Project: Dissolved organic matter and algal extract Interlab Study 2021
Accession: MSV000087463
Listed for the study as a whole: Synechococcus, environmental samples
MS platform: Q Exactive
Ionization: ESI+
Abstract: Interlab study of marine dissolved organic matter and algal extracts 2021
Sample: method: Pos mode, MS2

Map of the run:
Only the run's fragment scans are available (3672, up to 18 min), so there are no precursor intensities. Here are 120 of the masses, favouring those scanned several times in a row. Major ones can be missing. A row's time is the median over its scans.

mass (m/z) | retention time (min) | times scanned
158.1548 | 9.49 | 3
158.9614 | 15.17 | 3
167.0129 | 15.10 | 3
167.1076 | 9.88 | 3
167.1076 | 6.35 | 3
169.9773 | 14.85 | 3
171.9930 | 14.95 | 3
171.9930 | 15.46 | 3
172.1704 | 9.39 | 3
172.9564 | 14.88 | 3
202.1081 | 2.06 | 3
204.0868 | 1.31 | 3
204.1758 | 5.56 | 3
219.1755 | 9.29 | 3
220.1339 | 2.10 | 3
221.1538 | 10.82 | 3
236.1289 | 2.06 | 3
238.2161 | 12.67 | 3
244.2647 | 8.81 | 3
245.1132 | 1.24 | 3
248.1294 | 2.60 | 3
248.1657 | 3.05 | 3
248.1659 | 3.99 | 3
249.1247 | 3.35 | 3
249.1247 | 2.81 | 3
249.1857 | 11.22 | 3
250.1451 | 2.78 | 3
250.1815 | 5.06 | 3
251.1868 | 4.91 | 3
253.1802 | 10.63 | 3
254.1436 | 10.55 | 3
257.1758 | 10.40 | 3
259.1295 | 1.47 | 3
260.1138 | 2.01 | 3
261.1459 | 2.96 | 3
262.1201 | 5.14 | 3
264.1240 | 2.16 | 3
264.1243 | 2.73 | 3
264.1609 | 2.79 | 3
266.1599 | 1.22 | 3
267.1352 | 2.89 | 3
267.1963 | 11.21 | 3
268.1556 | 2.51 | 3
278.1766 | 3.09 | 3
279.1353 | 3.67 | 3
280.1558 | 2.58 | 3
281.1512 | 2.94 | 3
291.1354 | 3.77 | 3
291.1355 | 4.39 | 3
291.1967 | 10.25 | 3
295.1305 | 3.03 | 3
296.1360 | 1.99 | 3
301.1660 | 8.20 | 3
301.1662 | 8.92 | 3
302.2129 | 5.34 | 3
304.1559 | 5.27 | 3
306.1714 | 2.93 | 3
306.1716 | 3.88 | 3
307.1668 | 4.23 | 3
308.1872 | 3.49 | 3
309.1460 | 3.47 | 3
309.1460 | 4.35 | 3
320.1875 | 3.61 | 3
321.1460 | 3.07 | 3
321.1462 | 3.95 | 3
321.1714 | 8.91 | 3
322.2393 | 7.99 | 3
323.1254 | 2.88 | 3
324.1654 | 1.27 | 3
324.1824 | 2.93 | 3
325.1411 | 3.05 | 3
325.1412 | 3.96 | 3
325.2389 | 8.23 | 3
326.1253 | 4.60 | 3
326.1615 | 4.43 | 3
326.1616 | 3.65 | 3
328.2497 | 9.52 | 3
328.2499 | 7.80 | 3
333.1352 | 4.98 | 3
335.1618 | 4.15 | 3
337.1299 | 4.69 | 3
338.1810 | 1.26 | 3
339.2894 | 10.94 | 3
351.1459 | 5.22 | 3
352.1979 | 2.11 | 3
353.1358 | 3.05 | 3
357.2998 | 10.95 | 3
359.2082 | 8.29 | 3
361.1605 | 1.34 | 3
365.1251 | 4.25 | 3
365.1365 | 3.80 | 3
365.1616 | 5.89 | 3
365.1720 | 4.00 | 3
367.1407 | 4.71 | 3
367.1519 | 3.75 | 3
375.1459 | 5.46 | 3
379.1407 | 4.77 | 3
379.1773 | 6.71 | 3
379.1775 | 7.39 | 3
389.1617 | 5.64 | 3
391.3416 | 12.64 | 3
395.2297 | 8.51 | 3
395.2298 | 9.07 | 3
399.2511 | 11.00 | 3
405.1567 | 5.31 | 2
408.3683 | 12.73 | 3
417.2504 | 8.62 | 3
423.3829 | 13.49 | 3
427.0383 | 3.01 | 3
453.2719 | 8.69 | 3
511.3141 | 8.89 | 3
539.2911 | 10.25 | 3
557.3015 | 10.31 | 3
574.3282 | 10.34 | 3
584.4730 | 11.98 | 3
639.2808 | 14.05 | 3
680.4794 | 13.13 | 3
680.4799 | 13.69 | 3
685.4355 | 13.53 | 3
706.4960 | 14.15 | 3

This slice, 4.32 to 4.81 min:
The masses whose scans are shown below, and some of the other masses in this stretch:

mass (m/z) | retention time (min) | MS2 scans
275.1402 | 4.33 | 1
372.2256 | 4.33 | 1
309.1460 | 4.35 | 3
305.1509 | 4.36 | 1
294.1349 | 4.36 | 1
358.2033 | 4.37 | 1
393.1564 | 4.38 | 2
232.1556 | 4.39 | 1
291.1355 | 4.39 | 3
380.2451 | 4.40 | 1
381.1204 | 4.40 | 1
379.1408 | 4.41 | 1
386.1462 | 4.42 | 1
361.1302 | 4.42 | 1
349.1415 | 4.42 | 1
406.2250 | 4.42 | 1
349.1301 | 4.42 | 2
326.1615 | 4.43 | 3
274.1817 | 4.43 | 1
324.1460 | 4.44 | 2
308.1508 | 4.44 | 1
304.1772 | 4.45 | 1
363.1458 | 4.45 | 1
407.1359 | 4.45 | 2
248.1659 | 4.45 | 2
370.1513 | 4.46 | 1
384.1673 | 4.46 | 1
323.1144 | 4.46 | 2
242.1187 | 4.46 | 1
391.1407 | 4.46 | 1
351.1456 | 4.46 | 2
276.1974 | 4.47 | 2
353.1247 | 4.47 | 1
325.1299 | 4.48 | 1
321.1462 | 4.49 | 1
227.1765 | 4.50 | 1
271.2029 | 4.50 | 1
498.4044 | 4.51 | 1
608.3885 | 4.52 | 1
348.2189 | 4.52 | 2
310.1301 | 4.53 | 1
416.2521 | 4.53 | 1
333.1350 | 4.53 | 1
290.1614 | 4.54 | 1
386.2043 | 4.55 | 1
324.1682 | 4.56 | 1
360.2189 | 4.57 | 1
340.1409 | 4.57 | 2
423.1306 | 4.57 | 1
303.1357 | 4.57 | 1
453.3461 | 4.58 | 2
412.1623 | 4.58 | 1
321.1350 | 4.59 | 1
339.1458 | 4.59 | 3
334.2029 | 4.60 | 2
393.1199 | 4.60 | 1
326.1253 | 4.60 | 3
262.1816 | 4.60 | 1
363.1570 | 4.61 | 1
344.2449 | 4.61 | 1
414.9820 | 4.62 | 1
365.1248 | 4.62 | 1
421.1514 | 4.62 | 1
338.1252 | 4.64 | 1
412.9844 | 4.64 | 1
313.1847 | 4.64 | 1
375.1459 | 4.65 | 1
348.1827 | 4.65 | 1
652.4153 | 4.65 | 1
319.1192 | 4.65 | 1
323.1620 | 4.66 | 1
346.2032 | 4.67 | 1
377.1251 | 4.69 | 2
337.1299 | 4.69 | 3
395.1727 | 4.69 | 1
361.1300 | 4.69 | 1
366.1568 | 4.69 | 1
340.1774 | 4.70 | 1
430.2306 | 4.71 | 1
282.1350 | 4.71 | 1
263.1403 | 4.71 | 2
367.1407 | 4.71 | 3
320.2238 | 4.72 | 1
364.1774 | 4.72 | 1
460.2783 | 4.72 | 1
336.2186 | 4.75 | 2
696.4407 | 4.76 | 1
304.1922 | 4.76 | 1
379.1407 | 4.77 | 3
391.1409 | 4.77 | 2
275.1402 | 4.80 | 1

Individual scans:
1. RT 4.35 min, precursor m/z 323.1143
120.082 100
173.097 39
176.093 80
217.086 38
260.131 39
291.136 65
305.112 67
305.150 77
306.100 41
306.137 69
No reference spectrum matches. No confident formula. Fragments with one fitting formula: 120.082 C8H10N+.

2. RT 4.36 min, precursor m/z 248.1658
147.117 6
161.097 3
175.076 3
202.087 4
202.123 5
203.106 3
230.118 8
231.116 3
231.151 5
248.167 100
Ion formula C15H22NO2+; adduct and structure open.
Annotated peaks: 147.117 = C11H15+ (C4H7NO2 lost) | 161.097 = C11H13O+ (C4H9NO lost) | 175.076 = C11H11O2+ (C4H11N lost) | 202.123 = C13H16NO+ (C2H6O lost) | 248.167 = C15H22NO2+ (precursor)

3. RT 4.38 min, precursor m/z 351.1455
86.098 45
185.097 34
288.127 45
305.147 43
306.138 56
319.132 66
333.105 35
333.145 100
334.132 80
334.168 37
Reads as calcium adduct ion (CaC13H26N3O4Na+).

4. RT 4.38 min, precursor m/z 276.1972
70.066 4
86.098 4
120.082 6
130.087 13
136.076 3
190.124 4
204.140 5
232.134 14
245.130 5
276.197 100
Ion formula C17H26NO2+; adduct and structure open.
Annotated peaks: 70.066 = C4H8N+ | 86.098 = C5H12N+ (C12H14O2 lost) | 120.082 = C8H10N+ (C9H16O2 lost) | 130.087 = C6H12NO2+ (C11H14 lost) | 136.076 = C8H10NO+ (C9H16O lost) | 190.124 = C12H16NO+ (C5H10O lost) | 204.140 = C13H18NO+ (C4H8O lost) | 232.134 = C14H18NO2+ (C3H8 lost) | 276.197 = C17H26NO2+ (precursor)

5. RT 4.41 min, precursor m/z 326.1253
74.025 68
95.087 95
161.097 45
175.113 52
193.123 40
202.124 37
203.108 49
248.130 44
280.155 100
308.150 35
Tentative composition C15H20NO7+.
Annotated peaks: 74.025 = C2H4NO2+ | 95.087 = C7H11+ | 161.097 = C11H13O+ (C4H7NO6 lost) | 175.113 = C12H15O+ (C3H5NO6 lost) | 193.123 = C12H17O2+ (C3H3NO5 lost) | 202.124 = C13H16NO+ (C2H4O6 lost) | 203.108 = C13H15O2+ (C2H5NO5 lost) | 248.130 = C14H18NO3+ (CH2O4 lost)

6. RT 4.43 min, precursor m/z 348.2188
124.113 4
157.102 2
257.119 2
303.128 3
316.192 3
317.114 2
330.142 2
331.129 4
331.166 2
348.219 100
Tentative composition C20H30NO4+.
Annotated peaks: 157.102 = C12H13+ (C8H17NO4 lost) | 316.192 = C19H26NO3+ (CH4O lost) | 348.219 = C20H30NO4+ (precursor)

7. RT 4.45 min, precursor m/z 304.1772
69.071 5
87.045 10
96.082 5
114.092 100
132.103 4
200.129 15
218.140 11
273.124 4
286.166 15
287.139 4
Ion C14H26NO6+, likely [M+H]+ of C14H25NO6; structure open.
Annotated peaks: 69.071 = C5H9+ | 87.045 = C4H7O2+ | 96.082 = C6H10N+ | 114.092 = C6H12NO+ (C8H14O5 lost) | 132.103 = C6H14NO2+ (C8H12O4 lost) | 200.129 = C10H18NO3+ (C4H8O3 lost) | 218.140 = C10H20NO4+ (C4H6O2 lost) | 286.166 = C14H24NO5+ (H2O lost)

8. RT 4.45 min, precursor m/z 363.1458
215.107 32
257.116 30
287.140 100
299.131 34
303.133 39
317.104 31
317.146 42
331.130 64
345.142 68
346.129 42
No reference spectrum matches. No confident formula. Precursor loses C2H6O to 317.104, CH2O2 + H2O to 299.131.

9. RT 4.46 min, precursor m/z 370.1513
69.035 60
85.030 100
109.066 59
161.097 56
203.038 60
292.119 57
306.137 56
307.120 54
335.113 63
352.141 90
Ion formula C17H24NO8+; adduct and structure open.
Annotated peaks: 69.035 = C4H5O+ | 85.030 = C4H5O2+ | 109.066 = C7H9O+ | 161.097 = C11H13O+ | 292.119 = C15H18NO5+ (C2H6O3 lost) | 306.137 = C16H20NO5+ (CH2O2 + H2O lost) | 307.120 = C16H19O6+ (CH5NO2 lost) | 335.113 = C17H19O7+ (H2O + NH3 lost) | 352.141 = C17H22NO7+ (H2O lost)

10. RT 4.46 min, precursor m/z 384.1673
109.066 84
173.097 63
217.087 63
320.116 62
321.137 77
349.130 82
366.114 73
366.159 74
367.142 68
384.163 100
Ion formula C18H26NO8+; adduct and structure open.
Annotated peaks: 109.066 = C7H9O+ | 173.097 = C12H13O+ | 217.087 = C13H13O3+ (C5H13NO5 lost) | 320.116 = C16H18NO6+ | 321.137 = C17H21O6+ (CH5NO2 lost) | 349.130 = C18H21O7+ (H2O + NH3 lost) | 366.159 = C18H24NO7+ (H2O lost) | 367.142 = C18H23O8+ (NH3 lost) | 384.163 = C18H26NO8+ (precursor)

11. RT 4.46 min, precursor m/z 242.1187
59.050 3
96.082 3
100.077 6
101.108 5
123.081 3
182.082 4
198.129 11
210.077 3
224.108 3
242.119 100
Ion C15H16NO2+, likely [M+H]+ of C15H15NO2; structure open.
Annotated peaks: 59.050 = C3H7O+ (C12H9NO lost) | 96.082 = C6H10N+ (C9H6O2 lost) | 100.077 = C5H10NO+ (C10H6O lost) | 198.129 = C14H16N+ (CO2 lost) | 224.108 = C15H14NO+ (H2O lost) | 242.119 = C15H16NO2+ (precursor)

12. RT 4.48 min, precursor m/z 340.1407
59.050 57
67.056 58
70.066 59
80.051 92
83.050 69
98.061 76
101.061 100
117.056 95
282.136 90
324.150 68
Tentative composition C16H22NO7+.
Annotated peaks: 59.050 = C3H7O+ | 67.056 = C5H7+ | 70.066 = C4H8N+ | 80.051 = C5H6N+ | 83.050 = C5H7O+ | 98.061 = C5H8NO+ | 101.061 = C5H9O2+ | 117.056 = C5H9O3+ | 282.136 = C14H20NO5+ (C2H2O2 lost)

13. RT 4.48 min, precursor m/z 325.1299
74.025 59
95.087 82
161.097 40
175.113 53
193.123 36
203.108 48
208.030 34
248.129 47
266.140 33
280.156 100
Tentative composition C16H21O7+. A better scan would help confirm this.

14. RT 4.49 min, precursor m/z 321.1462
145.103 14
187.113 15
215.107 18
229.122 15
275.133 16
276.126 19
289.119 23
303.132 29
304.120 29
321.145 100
Tentative composition C16H21N2O5+. A better scan would help confirm this.
Chance of each structure for C16H20N2O5 [M+H]+: Cn1c(O)c(C=C2CC3(CCCCC3)OC2=O)c(=O)n(C)c1=O (13%) | CC1CCC2C(OC(=O)C23CCN=N3)C(C)(O)C12C=CC(=O)O2 (4%) | other (83%)
Annotated peaks: 145.103 = C11H13+ (C5H8N2O5 lost) | 187.113 = C13H15O+ (C3H6N2O4 lost) | 215.107 = C14H15O2+ (C2H6N2O3 lost) | 276.126 = C15H18NO4+ (CH3NO lost) | 289.119 = C15H17N2O4+ (CH4O lost) | 304.120 = C16H18NO5+ (NH3 lost) | 321.145 = C16H21N2O5+ (precursor)

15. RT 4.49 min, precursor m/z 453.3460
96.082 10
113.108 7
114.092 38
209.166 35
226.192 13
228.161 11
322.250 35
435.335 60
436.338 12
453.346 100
Ion formula C24H45N4O4+; adduct and structure open. Likely class: Lactams.
Annotated peaks: 96.082 = C6H10N+ | 113.108 = C6H13N2+ | 114.092 = C6H12NO+ | 209.166 = C12H21N2O+ | 226.192 = C12H24N3O+ | 228.161 = C12H22NO3+ | 322.250 = C18H32N3O2+ (C6H13NO2 lost) | 435.335 = C24H43N4O3+ (H2O lost) | 453.346 = C24H45N4O4+ (precursor)

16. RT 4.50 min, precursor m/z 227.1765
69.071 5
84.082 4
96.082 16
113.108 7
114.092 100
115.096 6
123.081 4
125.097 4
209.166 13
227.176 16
Ion formula C12H23N2O2+; adduct and structure open.
Annotated peaks: 69.071 = C5H9+ (C7H14N2O2 lost) | 84.082 = C5H10N+ (C7H13NO2 lost) | 96.082 = C6H10N+ (C6H13NO2 lost) | 113.108 = C6H13N2+ (C6H10O2 lost) | 114.092 = C6H12NO+ (C6H11NO lost) | 125.097 = C8H13O+ (C4H10N2O lost) | 209.166 = C12H21N2O+ (H2O lost) | 227.176 = C12H23N2O2+ (precursor)

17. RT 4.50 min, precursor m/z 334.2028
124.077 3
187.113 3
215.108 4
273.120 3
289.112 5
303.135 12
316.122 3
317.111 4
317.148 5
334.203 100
Ion formula C19H28NO4+; adduct and structure open.
Annotated peaks: 187.113 = C13H15O+ (C6H13NO3 lost) | 215.108 = C14H15O2+ (C5H13NO2 lost) | 334.203 = C19H28NO4+ (precursor)

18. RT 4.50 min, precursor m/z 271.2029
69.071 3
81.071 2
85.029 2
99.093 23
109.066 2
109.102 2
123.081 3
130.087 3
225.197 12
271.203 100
Ion C14H27N2O3+, likely [M+H]+ of C14H26N2O3; structure open.
Annotated peaks: 69.071 = C5H9+ | 81.071 = C6H9+ (C8H18N2O3 lost) | 85.029 = C4H5O2+ (C10H22N2O lost) | 99.093 = C5H11N2+ (C9H16O3 lost) | 109.066 = C7H9O+ (C7H18N2O2 lost) | 109.102 = C8H13+ (C6H14N2O3 lost) | 130.087 = C6H12NO2+ (C8H15NO lost) | 225.197 = C13H25N2O+ (CH2O2 lost) | 271.203 = C14H27N2O3+ (precursor)

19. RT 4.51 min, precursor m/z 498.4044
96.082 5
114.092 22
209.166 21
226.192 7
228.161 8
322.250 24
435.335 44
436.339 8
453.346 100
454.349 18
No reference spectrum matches. No confident formula. Precursor loses C2H7N to 453.346. Fragments with one fitting formula: 114.092 C6H12NO+.

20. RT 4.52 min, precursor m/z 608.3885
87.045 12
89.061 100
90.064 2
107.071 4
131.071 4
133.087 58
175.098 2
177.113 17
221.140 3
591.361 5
Level 3: C26H54O14 | [M+NH4]+ | HO-PEG13-OH or isomer | OCCOCCOCCOCCOCCOCCOCCOCCOCCOCCOCCOCCOCCO.
Annotated peaks: 87.045 = C4H7O2+ | 89.061 = C4H9O2+ | 177.113 = C8H17O4+ | 221.140 = C10H21O5+

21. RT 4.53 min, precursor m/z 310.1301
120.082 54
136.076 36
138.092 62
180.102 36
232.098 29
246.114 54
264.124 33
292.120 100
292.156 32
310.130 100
Ion C15H20NO6+, likely [M+H]+ of C15H19NO6; structure open.
Annotated peaks: 120.082 = C8H10N+ (C7H10O6 lost) | 136.076 = C8H10NO+ (C7H10O5 lost) | 138.092 = C8H12NO+ (C7H8O5 lost) | 180.102 = C10H14NO2+ (C5H6O4 lost) | 232.098 = C13H14NO3+ (C2H6O3 lost) | 246.114 = C14H16NO3+ (CH2O2 + H2O lost) | 264.124 = C14H18NO4+ (CH2O2 lost) | 292.120 = C15H18NO5+ (H2O lost) | 310.130 = C15H20NO6+ (precursor)

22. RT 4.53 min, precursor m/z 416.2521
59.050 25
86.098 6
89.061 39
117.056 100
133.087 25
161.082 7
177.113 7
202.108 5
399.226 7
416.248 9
[M+NH4]+ of C17H34O10; best candidate, uncertain: COC(=O)COCCOCCOCCOCCOCCOCCOCCO. Likely class: Carboxylic acids and derivatives.
Chance of each structure for C17H34O10 [M+NH4]+: COC(=O)COCCOCCOCCOCCOCCOCCOCCO (68%) | O=C(O)CCOCCOCCOCCOCCOCCOCCOCCO (4%) | other (28%)
Annotated peaks: 59.050 = C3H7O+ | 89.061 = C4H9O2+ | 117.056 = C5H9O3+ | 161.082 = C7H13O4+ | 177.113 = C8H17O4+ | 202.108 = C9H16NO4+ | 399.226 = C17H35O10+ (NH3 lost) | 416.248 = C17H38NO10+ (precursor)

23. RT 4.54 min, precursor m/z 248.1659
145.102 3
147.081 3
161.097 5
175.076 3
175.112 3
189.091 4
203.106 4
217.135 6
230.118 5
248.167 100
Ion formula C15H22NO2+; adduct and structure open.
Annotated peaks: 145.102 = C11H13+ (C4H9NO2 lost) | 147.081 = C10H11O+ (C5H11NO lost) | 161.097 = C11H13O+ (C4H9NO lost) | 175.076 = C11H11O2+ (C4H11N lost) | 175.112 = C12H15O+ (C3H7NO lost) | 248.167 = C15H22NO2+ (precursor)

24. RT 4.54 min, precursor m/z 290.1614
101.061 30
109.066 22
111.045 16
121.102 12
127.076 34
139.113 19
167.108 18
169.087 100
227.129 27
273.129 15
Ion C13H24NO6+, likely [M+NH4]+ of C13H20O6; structure open.
Chance of each structure for C13H20O6 [M+NH4]+: 6,8-dioxotridecanedioic acid, O=C(O)CCCCC(=O)CC(=O)CCCCC(=O)O (5%) | CCC1CC(=O)OC(C)CC(=O)OC(C)CC(=O)O1 (3%) | CC(C)(CC(=O)CC(=O)CC(C)(C)C(=O)O)C(=O)O (in silico) (3%) | other (89%)
Annotated peaks: 101.061 = C5H9O2+ (C8H15NO4 lost) | 109.066 = C7H9O+ (C6H15NO5 lost) | 111.045 = C6H7O2+ (C7H17NO4 lost) | 127.076 = C7H11O2+ (C6H13NO4 lost) | 139.113 = C9H15O+ (C4H9NO5 lost) | 167.108 = C10H15O2+ (C3H9NO4 lost) | 169.087 = C9H13O3+ (C4H11NO3 lost) | 227.129 = C12H19O4+ (CH5NO2 lost)

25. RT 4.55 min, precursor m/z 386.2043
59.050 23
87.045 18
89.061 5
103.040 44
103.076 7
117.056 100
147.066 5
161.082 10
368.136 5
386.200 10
Ion C15H32NO10+, likely [M+NH4]+ of C15H28O10; structure open.
Chance of each structure for C15H28O10 [M+NH4]+: COC(=O)COCCOCCOCCOCCOCCOCC(=O)O (20%) | other (80%)
Annotated peaks: 59.050 = C3H7O+ | 87.045 = C4H7O2+ | 89.061 = C4H9O2+ | 103.040 = C4H7O3+ | 103.076 = C5H11O2+ | 117.056 = C5H9O3+ | 147.066 = C6H11O4+ | 161.082 = C7H13O4+

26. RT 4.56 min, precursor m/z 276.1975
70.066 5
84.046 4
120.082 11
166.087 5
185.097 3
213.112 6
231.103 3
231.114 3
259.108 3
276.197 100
[M+H]+ of C17H25NO2; probably CCCCCC=CCNC(Cc1ccccc1)C(=O)O or a near isomer.
Chance of each structure for C17H25NO2 [M+H]+: CCCCCC=CCNC(Cc1ccccc1)C(=O)O (41%) | other (59%)
Annotated peaks: 70.066 = C4H8N+ | 84.046 = C4H6NO+ (C13H20O lost) | 120.082 = C8H10N+ (C9H16O2 lost) | 166.087 = C9H12NO2+ (C8H14 lost) | 276.197 = C17H26NO2+ (precursor)

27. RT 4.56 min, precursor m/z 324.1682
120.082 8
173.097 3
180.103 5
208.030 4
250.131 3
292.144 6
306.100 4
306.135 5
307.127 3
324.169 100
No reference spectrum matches. No confident formula. Fragments with one fitting formula: 120.082 C8H10N+.

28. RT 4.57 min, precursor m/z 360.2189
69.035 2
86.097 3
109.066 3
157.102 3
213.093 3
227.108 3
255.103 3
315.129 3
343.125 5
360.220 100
Tentative composition C21H30NO4+. A better scan would help confirm this.
Annotated peaks: 69.035 = C4H5O+ | 86.097 = C5H12N+ | 109.066 = C7H9O+ | 157.102 = C12H13+ | 213.093 = C14H13O2+ (C7H17NO2 lost) | 227.108 = C15H15O2+ (C6H15NO2 lost) | 360.220 = C21H30NO4+ (precursor)

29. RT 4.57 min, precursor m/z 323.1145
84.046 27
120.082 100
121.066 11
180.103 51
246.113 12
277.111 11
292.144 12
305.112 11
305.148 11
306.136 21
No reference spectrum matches. Tentative formulas, best first: C17H15N4O3+ 0.10. Fragments with one fitting formula: 120.082 C8H10N+, 84.046 C4H6NO+.

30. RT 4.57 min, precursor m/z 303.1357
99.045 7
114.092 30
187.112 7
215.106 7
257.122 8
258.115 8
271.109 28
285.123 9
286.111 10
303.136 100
Tentative composition C16H19N2O4+.
Annotated peaks: 99.045 = C5H7O2+ | 114.092 = C6H12NO+ (C10H7NO3 lost) | 187.112 = C13H15O+ (C3H4N2O3 lost) | 258.115 = C15H16NO3+ (CH3NO lost) | 271.109 = C15H15N2O3+ (CH4O lost) | 303.136 = C16H19N2O4+ (precursor)

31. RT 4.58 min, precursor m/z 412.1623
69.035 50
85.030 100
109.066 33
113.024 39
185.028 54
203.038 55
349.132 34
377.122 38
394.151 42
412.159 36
Ion formula C19H26NO9+; adduct and structure open.
Annotated peaks: 69.035 = C4H5O+ | 85.030 = C4H5O2+ | 109.066 = C7H9O+ | 113.024 = C5H5O3+ | 349.132 = C18H21O7+ (CH5NO2 lost) | 394.151 = C19H24NO8+ (H2O lost) | 412.159 = C19H26NO9+ (precursor)

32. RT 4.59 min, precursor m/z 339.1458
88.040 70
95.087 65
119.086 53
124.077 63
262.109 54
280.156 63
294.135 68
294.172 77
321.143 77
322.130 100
Ion C17H23O7+, likely [M+H]+ of C17H22O7; structure open.

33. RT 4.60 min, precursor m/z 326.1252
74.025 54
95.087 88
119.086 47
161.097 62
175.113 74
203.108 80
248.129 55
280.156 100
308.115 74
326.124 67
Tentative composition C15H20NO7+.
Annotated peaks: 74.025 = C2H4NO2+ | 95.087 = C7H11+ | 119.086 = C9H11+ | 161.097 = C11H13O+ (C4H7NO6 lost) | 175.113 = C12H15O+ (C3H5NO6 lost) | 203.108 = C13H15O2+ (C2H5NO5 lost) | 248.129 = C14H18NO3+ (CH2O4 lost) | 308.115 = C15H18NO6+ (H2O lost) | 326.124 = C15H20NO7+ (precursor)

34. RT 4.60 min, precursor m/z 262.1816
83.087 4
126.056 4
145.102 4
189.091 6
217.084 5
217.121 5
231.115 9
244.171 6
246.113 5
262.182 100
Tentative composition C16H24NO2+.
Annotated peaks: 83.087 = C6H11+ (C10H13NO2 lost) | 126.056 = C6H8NO2+ (C10H16 lost) | 145.102 = C11H13+ (C5H11NO2 lost) | 189.091 = C12H13O2+ (C4H11N lost) | 244.171 = C16H22NO+ (H2O lost) | 262.182 = C16H24NO2+ (precursor)

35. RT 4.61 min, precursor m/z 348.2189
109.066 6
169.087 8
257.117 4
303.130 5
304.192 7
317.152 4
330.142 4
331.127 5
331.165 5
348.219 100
Ion formula C20H30NO4+; adduct and structure open.
Annotated peaks: 109.066 = C7H9O+ | 169.087 = C9H13O3+ (C11H17NO lost) | 304.192 = C18H26NO3+ (C2H4O lost) | 348.219 = C20H30NO4+ (precursor)

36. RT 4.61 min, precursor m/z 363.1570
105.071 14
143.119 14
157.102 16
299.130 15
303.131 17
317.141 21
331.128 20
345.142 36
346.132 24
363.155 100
Tentative composition C18H23N2O6+. A better scan would help confirm this.
Annotated peaks: 105.071 = C8H9+ | 143.119 = C7H15N2O+ | 157.102 = C12H13+ | 346.132 = C18H20NO6+ (NH3 lost) | 363.155 = C18H23N2O6+ (precursor)

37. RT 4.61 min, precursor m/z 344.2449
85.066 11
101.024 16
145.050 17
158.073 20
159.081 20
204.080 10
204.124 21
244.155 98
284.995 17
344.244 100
Tentative composition C18H34NO5+.
Annotated peaks: 85.066 = C5H9O+ | 101.024 = C4H5O3+ | 145.050 = C6H9O4+ (C12H25NO lost) | 158.073 = C11H10O+• | 159.081 = C11H11O+ | 204.124 = C9H18NO4+ (C9H16O lost) | 244.155 = C12H22NO4+ (C6H12O lost) | 344.244 = C18H34NO5+ (precursor)

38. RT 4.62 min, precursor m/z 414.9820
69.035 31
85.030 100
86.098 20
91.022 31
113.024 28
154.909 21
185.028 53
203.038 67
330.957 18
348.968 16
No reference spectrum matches. No confident formula. Fragments with one fitting formula: 113.024 C5H5O3+, 86.098 C5H12N+, 85.030 C4H5O2+, 69.035 C4H5O+.

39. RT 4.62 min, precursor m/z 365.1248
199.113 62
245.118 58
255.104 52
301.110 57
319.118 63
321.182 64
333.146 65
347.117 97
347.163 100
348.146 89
Ion C18H21O8+, likely [M+H]+ of C18H20O8; structure open.
Annotated peaks: 199.113 = C14H15O+ (C4H6O7 lost) | 245.118 = C15H17O3+ (C3H4O5 lost) | 255.104 = C16H15O3+ (C2H6O5 lost) | 301.110 = C17H17O5+ (CH2O2 + H2O lost) | 319.118 = C17H19O6+ (CH2O2 lost)

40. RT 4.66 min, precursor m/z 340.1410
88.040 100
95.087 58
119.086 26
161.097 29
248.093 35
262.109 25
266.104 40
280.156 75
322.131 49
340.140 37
Ion C16H22NO7+, likely [M+H]+ of C16H21NO7; structure open.
Annotated peaks: 88.040 = C3H6NO2+ | 95.087 = C7H11+ | 119.086 = C9H11+ | 161.097 = C11H13O+ (C5H9NO6 lost) | 248.093 = C13H14NO4+ (C3H8O3 lost) | 262.109 = C14H16NO4+ (C2H6O3 lost) | 266.104 = C13H16NO5+ (C3H6O2 lost) | 322.131 = C16H20NO6+ (H2O lost) | 340.140 = C16H22NO7+ (precursor)

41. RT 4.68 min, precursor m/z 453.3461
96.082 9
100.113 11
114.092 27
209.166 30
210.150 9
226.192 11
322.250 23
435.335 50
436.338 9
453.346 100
Ion formula C24H45N4O4+; adduct and structure open. Likely class: Lactams.
Annotated peaks: 96.082 = C6H10N+ | 100.113 = C6H14N+ | 114.092 = C6H12NO+ | 209.166 = C12H21N2O+ | 210.150 = C12H20NO2+ | 226.192 = C12H24N3O+ | 322.250 = C18H32N3O2+ (C6H13NO2 lost) | 435.335 = C24H43N4O3+ (H2O lost) | 453.346 = C24H45N4O4+ (precursor)

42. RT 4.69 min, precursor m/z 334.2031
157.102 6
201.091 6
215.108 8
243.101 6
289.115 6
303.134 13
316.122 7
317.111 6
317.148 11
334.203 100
Tentative composition C19H28NO4+.
Annotated peaks: 157.102 = C12H13+ (C7H15NO4 lost) | 215.108 = C14H15O2+ (C5H13NO2 lost) | 334.203 = C19H28NO4+ (precursor)

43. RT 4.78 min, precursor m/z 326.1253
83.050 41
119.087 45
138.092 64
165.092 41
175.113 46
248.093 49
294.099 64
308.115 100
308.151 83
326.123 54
Ion C15H20NO7+, likely [M+H]+ of C15H19NO7; structure open.
Annotated peaks: 83.050 = C5H7O+ | 119.087 = C9H11+ | 138.092 = C8H12NO+ (C7H8O6 lost) | 165.092 = C10H13O2+ (C5H7NO5 lost) | 175.113 = C12H15O+ (C3H5NO6 lost) | 248.093 = C13H14NO4+ (C2H6O3 lost) | 294.099 = C14H16NO6+ (CH4O lost) | 308.115 = C15H18NO6+ (H2O lost) | 326.123 = C15H20NO7+ (precursor)

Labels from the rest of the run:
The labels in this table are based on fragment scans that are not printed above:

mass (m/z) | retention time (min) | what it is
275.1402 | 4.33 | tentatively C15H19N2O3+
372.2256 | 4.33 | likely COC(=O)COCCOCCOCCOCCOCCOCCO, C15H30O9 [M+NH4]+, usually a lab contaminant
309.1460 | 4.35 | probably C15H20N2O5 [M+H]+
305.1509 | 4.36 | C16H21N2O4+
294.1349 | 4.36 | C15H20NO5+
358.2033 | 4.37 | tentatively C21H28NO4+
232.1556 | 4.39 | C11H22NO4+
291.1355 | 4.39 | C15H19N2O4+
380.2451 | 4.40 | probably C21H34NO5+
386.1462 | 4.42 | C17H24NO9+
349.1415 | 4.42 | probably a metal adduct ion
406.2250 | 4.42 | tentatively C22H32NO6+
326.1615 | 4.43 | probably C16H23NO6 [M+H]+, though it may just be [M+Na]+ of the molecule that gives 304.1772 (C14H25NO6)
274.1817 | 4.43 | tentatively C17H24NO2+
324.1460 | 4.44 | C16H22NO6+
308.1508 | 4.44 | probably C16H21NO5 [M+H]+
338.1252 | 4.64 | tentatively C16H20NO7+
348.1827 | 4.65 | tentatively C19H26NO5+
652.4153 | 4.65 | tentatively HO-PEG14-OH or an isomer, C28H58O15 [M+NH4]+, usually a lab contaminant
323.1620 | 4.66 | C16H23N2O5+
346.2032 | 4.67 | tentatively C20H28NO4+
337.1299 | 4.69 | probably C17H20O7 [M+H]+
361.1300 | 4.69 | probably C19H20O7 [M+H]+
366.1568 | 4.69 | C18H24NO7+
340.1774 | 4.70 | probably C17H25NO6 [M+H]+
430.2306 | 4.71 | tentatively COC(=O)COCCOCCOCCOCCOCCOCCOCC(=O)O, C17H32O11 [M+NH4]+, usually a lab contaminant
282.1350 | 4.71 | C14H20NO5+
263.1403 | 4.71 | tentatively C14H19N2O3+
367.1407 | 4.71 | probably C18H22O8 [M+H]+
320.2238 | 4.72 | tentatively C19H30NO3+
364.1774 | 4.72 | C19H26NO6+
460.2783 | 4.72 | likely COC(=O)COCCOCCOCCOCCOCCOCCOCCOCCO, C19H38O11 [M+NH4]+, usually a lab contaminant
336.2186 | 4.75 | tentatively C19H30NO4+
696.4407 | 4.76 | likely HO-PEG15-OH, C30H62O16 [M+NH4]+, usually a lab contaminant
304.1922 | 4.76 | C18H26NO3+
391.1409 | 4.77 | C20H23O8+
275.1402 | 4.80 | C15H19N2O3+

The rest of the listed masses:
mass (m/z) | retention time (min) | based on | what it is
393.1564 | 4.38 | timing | probably [M+K]+ of the molecule that gives 372.2256 (likely COC(=O)COCCOCCOCCOCCOCCOCCO), usually a lab contaminant
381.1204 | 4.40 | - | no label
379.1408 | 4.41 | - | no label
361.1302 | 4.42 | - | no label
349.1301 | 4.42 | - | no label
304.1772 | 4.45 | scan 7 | probably C14H25NO6 [M+H]+
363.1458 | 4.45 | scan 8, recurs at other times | no label (perhaps background, or a peak's tail)
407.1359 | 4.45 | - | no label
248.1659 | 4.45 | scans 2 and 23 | C15H22NO2+
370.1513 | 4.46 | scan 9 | C17H24NO8+
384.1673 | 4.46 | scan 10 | C18H26NO8+
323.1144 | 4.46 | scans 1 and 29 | no label
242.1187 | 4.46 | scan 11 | probably C15H15NO2 [M+H]+
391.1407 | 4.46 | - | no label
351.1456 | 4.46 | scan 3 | probably a calcium adduct ion
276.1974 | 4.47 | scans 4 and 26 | likely CCCCCC=CCNC(Cc1ccccc1)C(=O)O or an isomer, C17H25NO2 [M+H]+
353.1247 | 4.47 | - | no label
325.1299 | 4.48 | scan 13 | tentatively C16H21O7+
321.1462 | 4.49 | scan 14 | tentatively C16H21N2O5+
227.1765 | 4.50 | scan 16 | C12H23N2O2+
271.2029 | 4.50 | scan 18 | probably C14H26N2O3 [M+H]+
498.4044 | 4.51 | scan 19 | no label
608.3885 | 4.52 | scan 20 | tentatively HO-PEG13-OH or an isomer, C26H54O14 [M+NH4]+, usually a lab contaminant
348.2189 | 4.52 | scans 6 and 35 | tentatively C20H30NO4+
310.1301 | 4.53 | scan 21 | probably C15H19NO6 [M+H]+
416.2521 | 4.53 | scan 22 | tentatively COC(=O)COCCOCCOCCOCCOCCOCCOCCO, C17H34O10 [M+NH4]+, usually a lab contaminant
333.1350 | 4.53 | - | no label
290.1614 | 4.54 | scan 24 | probably C13H20O6 [M+NH4]+
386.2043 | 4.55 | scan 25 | probably C15H28O10 [M+NH4]+
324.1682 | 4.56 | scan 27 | no label
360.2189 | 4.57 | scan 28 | tentatively C21H30NO4+
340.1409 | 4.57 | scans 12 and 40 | probably C16H21NO7 [M+H]+
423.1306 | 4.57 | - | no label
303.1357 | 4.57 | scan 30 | tentatively C16H19N2O4+
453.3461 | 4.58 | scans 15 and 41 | C24H45N4O4+
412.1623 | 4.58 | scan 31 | C19H26NO9+
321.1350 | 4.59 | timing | probably [M+H-H2O]+ of the molecule that gives 339.1458 (C17H22O7)
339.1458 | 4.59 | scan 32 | probably C17H22O7 [M+H]+
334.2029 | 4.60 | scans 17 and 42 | C19H28NO4+
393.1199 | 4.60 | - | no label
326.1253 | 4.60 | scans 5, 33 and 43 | probably C15H19NO7 [M+H]+
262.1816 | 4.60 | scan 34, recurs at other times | tentatively C16H24NO2+ (perhaps background, or a peak's tail)
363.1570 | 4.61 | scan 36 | tentatively C18H23N2O6+
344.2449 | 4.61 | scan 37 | tentatively C18H34NO5+
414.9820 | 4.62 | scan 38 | no label
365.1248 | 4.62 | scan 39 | probably C18H20O8 [M+H]+
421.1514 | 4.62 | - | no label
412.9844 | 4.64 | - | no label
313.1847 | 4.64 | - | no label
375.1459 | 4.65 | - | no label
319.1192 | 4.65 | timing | probably [M+H-H2O]+ of the molecule that gives 337.1299 (C17H20O7)
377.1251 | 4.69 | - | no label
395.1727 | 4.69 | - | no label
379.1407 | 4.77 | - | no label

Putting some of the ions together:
- At 4.33 min, 2 masses probably come from one molecule, likely COC(=O)COCCOCCOCCOCCOCCOCCO (C15H30O9), usually a lab contaminant: 372.2256 [M+NH4]+ and 393.1564 [M+K]+.
- At 4.59 min, 2 masses probably come from one molecule, C17H22O7: 339.1458 [M+H]+ and 321.1350 [M+H-H2O]+.
- At 4.69 min, 2 masses probably come from one molecule, C17H20O7: 337.1299 [M+H]+ and 319.1192 [M+H-H2O]+.